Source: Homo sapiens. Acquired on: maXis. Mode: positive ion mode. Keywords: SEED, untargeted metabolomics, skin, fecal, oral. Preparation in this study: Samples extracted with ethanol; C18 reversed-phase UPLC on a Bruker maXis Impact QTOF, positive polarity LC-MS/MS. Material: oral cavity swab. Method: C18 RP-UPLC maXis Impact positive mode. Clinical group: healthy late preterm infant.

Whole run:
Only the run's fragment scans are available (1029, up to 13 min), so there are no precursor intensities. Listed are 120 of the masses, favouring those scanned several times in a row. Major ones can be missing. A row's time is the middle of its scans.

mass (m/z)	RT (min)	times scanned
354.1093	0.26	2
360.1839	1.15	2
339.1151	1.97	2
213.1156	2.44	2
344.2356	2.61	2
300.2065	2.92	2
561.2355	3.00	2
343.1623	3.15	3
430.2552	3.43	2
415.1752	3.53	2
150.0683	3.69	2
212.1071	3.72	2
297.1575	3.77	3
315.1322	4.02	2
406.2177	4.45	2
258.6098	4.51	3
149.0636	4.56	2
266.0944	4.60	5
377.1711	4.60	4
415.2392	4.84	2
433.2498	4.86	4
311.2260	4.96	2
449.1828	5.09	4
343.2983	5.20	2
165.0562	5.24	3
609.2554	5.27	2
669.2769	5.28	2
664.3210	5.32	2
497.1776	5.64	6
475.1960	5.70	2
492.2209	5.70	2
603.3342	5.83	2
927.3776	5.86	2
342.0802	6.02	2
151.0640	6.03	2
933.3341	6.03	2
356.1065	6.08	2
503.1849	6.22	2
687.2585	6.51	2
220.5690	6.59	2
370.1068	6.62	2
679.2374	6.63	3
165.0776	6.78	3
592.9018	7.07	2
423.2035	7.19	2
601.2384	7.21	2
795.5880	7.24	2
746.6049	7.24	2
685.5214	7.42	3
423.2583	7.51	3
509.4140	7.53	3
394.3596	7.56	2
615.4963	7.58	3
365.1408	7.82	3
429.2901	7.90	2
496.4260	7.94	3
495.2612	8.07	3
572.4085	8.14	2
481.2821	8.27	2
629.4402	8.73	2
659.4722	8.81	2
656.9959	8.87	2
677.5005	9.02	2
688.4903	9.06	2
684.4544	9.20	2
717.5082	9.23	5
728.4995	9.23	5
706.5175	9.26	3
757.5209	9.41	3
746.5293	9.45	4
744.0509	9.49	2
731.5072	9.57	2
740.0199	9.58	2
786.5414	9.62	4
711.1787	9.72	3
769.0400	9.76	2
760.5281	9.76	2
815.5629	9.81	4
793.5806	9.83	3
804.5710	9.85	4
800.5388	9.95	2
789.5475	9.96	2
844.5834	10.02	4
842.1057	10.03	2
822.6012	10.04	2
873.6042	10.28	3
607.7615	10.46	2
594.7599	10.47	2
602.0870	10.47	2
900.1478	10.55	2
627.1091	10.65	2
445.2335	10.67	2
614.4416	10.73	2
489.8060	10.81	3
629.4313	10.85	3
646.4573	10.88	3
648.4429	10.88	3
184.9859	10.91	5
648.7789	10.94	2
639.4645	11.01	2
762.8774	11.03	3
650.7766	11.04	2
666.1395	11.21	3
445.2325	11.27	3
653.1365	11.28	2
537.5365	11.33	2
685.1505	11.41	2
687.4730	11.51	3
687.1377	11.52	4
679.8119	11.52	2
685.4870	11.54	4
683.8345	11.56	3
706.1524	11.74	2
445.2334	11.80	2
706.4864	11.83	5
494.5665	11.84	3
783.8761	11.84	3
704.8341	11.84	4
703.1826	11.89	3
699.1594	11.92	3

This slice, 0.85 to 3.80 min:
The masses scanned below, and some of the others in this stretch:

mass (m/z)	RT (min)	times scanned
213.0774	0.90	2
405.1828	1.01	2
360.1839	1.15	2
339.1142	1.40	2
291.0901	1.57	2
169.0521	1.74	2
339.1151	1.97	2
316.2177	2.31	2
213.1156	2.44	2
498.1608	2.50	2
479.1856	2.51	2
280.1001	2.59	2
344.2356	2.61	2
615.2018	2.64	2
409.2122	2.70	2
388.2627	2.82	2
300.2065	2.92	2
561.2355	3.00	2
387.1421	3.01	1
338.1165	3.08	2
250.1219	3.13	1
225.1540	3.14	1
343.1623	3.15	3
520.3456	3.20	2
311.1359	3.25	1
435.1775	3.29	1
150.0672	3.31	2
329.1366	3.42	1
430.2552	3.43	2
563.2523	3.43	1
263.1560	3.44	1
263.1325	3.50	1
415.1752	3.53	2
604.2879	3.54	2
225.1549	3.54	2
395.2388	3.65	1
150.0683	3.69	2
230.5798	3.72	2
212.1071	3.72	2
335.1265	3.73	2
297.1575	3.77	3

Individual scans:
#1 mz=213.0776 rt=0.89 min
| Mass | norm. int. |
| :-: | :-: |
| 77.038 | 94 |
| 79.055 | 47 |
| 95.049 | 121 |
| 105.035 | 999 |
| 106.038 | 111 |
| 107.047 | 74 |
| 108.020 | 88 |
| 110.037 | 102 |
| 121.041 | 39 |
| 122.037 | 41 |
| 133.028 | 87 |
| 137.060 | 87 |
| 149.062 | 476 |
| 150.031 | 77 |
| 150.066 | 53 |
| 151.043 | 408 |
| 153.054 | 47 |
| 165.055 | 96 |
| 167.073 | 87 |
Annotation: Ion C10H13O5+, likely [M+H]+ of C10H12O5; structure open. (p = 0.92).
Peak formulas, by exact mass:
  m/z 77.038 C6H5+
  m/z 79.055 C6H7+
  m/z 95.049 C6H7O+
  m/z 105.035 C7H5O+
  m/z 133.028 C8H5O2+
  m/z 137.060 C8H9O2+ (loss of C2H4O3)
  m/z 149.062 C9H9O2+ (loss of CH2O2 + H2O)
  m/z 153.054 C8H9O3+ (loss of C2H4O2)
  m/z 165.055 C9H9O3+ (loss of CH4O2)

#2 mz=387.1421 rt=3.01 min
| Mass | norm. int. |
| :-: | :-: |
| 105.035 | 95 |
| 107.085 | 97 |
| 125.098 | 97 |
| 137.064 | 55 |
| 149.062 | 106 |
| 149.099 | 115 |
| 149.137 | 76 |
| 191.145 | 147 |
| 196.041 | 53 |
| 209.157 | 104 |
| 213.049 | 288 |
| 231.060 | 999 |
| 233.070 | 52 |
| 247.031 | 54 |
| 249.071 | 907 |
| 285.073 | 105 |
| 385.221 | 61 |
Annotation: Reads as metal adduct ion. (p = 0.60)

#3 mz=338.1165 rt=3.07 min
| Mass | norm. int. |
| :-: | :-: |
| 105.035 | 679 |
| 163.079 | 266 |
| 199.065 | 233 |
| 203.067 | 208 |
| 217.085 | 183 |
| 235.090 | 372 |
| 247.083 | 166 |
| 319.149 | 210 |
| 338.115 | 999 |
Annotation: Tentative formulas, best first: C15H20N3O4S+ 0.48. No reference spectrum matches.

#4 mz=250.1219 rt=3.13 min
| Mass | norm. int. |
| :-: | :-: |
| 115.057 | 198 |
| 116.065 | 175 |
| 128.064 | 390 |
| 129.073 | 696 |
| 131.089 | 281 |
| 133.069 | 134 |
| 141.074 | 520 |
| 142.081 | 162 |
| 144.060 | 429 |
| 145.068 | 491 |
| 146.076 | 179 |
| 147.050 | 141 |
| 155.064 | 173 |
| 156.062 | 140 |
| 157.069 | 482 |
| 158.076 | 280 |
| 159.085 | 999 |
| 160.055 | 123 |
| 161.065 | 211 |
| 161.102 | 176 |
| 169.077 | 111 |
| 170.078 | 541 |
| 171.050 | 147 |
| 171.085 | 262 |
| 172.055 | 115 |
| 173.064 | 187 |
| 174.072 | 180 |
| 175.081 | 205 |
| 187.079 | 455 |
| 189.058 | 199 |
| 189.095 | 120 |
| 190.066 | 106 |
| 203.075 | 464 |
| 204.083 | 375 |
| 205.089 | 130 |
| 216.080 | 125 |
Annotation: Tentative formulas, best first: C9H20N3O3S+ 0.18. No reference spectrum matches.

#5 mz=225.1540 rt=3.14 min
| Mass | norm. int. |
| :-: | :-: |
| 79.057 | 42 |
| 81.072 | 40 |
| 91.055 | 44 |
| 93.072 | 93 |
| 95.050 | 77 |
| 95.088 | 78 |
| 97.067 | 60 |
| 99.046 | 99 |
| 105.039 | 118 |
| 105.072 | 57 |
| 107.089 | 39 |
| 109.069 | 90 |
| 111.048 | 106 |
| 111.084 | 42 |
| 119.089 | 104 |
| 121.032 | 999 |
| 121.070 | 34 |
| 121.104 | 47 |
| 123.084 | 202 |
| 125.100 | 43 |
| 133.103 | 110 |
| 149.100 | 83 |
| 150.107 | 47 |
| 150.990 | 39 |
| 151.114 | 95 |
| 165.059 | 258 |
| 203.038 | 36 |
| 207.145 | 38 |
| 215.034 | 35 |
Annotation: No confident formula. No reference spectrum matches.

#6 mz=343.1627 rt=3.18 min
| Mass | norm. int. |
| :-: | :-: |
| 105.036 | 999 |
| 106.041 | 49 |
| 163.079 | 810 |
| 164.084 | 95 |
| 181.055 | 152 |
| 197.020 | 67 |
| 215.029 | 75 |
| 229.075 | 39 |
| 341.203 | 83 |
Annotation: Best ion formula, uncertain: C19H23N2O4+. This scan alone may not settle the call. Some main peaks are unassigned, so the spectrum may be mixed.

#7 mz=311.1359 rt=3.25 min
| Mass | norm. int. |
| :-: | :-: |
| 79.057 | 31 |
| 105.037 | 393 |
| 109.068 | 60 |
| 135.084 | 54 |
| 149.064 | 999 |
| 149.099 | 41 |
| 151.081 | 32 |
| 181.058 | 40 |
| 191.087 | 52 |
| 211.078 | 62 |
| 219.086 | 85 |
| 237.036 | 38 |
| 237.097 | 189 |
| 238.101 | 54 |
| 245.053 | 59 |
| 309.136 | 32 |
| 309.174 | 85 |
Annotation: The ion is C16H20N2NaO3+. This ion alone may not settle the call. Some main peaks are unassigned, so the spectrum may be mixed.

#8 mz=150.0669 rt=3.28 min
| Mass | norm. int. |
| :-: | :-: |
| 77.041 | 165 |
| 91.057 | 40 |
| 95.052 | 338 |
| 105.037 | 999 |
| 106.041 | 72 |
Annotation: Best ion formula, uncertain: C7H8N3O+. This scan alone may not settle the call. Some main peaks are unassigned, so the spectrum may be mixed.

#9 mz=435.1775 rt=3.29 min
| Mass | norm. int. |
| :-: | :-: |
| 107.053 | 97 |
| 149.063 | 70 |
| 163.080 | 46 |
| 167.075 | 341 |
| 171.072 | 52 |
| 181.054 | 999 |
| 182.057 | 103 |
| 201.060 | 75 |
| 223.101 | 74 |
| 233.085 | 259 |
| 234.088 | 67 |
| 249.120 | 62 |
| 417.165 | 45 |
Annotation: Tentative formulas, best first: C18H31N2O8S+ 0.17. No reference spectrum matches.

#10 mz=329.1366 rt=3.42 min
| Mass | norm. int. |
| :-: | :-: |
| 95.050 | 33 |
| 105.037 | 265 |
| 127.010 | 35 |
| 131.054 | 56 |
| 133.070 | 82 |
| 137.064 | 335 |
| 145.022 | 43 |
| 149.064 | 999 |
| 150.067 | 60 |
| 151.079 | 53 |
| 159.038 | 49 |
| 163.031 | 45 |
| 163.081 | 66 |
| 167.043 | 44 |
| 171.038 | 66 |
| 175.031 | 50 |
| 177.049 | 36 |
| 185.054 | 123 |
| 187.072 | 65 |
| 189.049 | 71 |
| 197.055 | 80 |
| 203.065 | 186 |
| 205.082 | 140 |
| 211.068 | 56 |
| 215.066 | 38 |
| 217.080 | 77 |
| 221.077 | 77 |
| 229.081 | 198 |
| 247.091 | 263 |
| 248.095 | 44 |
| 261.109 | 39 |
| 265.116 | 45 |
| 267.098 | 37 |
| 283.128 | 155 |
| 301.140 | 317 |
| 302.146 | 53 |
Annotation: Best ion formula, uncertain: C19H21O5+. This scan alone may not settle the call. Some main peaks are unassigned, so the spectrum may be mixed.

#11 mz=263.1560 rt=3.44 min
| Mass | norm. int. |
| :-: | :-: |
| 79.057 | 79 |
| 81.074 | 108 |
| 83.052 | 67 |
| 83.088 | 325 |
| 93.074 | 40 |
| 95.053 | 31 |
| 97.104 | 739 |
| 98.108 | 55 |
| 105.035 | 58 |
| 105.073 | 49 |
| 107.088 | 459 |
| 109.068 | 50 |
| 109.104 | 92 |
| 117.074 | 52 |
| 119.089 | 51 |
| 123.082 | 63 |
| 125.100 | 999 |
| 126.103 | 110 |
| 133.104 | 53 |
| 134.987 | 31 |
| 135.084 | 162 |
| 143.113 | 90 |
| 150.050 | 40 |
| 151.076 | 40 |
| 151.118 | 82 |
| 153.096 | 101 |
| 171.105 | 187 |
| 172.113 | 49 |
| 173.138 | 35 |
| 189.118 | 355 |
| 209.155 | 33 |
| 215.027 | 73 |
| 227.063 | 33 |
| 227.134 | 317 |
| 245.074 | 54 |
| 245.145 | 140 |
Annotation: Mass differences fit H2O to 245.145, 2 H2O to 227.134. No confident formula. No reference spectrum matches.

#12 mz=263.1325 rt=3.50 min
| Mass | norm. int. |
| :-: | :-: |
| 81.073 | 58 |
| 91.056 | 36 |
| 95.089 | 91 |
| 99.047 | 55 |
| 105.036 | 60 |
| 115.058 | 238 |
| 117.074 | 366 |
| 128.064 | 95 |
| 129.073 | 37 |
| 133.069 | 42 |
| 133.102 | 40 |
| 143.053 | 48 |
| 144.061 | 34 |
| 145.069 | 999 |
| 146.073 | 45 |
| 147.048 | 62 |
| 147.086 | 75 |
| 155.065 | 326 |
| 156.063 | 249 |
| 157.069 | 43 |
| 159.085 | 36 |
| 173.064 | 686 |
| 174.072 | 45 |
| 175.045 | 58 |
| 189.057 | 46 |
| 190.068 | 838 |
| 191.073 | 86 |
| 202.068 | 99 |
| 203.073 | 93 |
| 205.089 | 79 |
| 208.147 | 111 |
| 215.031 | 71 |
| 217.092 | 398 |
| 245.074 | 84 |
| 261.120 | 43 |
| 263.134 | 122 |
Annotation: Mass differences fit C2H6O to 217.092, C6H10O4 to 117.074. Tentative formulas, best first: C12H23O4S+ 0.39. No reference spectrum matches.

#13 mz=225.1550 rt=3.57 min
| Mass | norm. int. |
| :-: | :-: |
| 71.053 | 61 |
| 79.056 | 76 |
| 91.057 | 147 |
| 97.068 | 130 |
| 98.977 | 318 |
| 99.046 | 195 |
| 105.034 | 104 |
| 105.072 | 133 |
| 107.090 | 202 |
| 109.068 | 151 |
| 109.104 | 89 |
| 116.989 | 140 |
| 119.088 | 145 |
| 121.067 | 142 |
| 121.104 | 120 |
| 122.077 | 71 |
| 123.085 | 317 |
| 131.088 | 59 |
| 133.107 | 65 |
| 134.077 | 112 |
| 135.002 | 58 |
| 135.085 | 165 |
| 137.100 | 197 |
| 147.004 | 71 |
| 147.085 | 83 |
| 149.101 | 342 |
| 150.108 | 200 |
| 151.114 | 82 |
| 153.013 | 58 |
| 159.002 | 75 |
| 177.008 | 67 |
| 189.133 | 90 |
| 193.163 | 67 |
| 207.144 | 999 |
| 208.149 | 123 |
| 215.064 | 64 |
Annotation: Mass differences fit H2O to 207.144. No confident formula. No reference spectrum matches.

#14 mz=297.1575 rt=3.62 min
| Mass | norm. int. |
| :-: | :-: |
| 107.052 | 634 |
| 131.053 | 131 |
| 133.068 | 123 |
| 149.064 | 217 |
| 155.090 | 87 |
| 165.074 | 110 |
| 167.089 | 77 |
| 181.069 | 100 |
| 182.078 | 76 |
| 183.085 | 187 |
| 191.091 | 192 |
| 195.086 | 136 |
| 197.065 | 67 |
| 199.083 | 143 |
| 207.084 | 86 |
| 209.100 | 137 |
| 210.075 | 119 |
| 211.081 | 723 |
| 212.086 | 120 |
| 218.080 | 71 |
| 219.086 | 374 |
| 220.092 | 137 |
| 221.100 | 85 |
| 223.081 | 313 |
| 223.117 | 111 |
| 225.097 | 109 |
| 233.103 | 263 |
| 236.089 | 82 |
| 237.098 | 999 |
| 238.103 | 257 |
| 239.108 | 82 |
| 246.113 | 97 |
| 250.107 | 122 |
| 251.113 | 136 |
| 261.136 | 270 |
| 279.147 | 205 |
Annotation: Best ion formula, uncertain: C18H21N2O2+. This scan alone may not settle the call. Some main peaks are unassigned, so the spectrum may be mixed.

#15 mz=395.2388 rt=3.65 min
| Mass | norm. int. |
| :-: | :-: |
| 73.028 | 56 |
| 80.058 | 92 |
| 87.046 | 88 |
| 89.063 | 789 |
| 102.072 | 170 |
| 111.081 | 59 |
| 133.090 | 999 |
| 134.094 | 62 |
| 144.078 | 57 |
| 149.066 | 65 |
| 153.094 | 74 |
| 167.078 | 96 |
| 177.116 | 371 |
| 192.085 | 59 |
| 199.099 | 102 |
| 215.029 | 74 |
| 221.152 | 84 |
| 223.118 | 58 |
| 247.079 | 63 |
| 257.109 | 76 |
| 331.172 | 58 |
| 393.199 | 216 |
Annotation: Low-mass fragments fit 87.046 C4H7O2+, 73.028 C3H5O2+. No confident formula. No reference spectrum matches.

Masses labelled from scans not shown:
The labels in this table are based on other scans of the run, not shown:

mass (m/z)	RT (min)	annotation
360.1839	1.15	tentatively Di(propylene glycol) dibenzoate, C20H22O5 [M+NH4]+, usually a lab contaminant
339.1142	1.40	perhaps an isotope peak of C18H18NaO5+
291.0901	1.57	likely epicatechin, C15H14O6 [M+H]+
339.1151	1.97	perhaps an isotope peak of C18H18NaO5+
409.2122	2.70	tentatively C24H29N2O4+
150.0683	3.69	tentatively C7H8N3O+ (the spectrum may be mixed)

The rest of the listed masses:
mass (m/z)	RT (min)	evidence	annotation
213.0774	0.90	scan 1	probably C10H12O5 [M+H]+
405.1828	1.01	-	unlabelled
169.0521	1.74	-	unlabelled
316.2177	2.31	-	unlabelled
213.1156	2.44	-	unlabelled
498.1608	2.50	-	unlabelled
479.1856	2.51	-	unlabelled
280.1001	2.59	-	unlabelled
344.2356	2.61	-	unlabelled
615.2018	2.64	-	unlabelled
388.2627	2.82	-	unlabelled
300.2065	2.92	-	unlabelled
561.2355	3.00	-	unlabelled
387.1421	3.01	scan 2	probably a metal adduct ion
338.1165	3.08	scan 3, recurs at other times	unlabelled (perhaps background, or a peak's tail)
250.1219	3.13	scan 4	unlabelled
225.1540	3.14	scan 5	unlabelled
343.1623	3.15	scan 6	tentatively C19H23N2O4+ (the spectrum may be mixed)
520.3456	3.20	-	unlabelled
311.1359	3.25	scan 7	probably C16H20N2NaO3+ (the spectrum may be mixed)
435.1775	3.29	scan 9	unlabelled
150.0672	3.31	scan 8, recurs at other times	tentatively C7H8N3O+ (the spectrum may be mixed) (perhaps background, or a peak's tail)
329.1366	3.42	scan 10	tentatively C19H21O5+ (the spectrum may be mixed)
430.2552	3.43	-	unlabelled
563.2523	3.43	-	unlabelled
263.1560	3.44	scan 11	unlabelled
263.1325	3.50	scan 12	unlabelled
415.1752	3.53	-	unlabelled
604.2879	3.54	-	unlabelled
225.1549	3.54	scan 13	unlabelled
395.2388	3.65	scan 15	unlabelled
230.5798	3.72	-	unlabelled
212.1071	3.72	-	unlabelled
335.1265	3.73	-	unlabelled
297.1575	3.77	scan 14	tentatively C18H21N2O2+ (the spectrum may be mixed)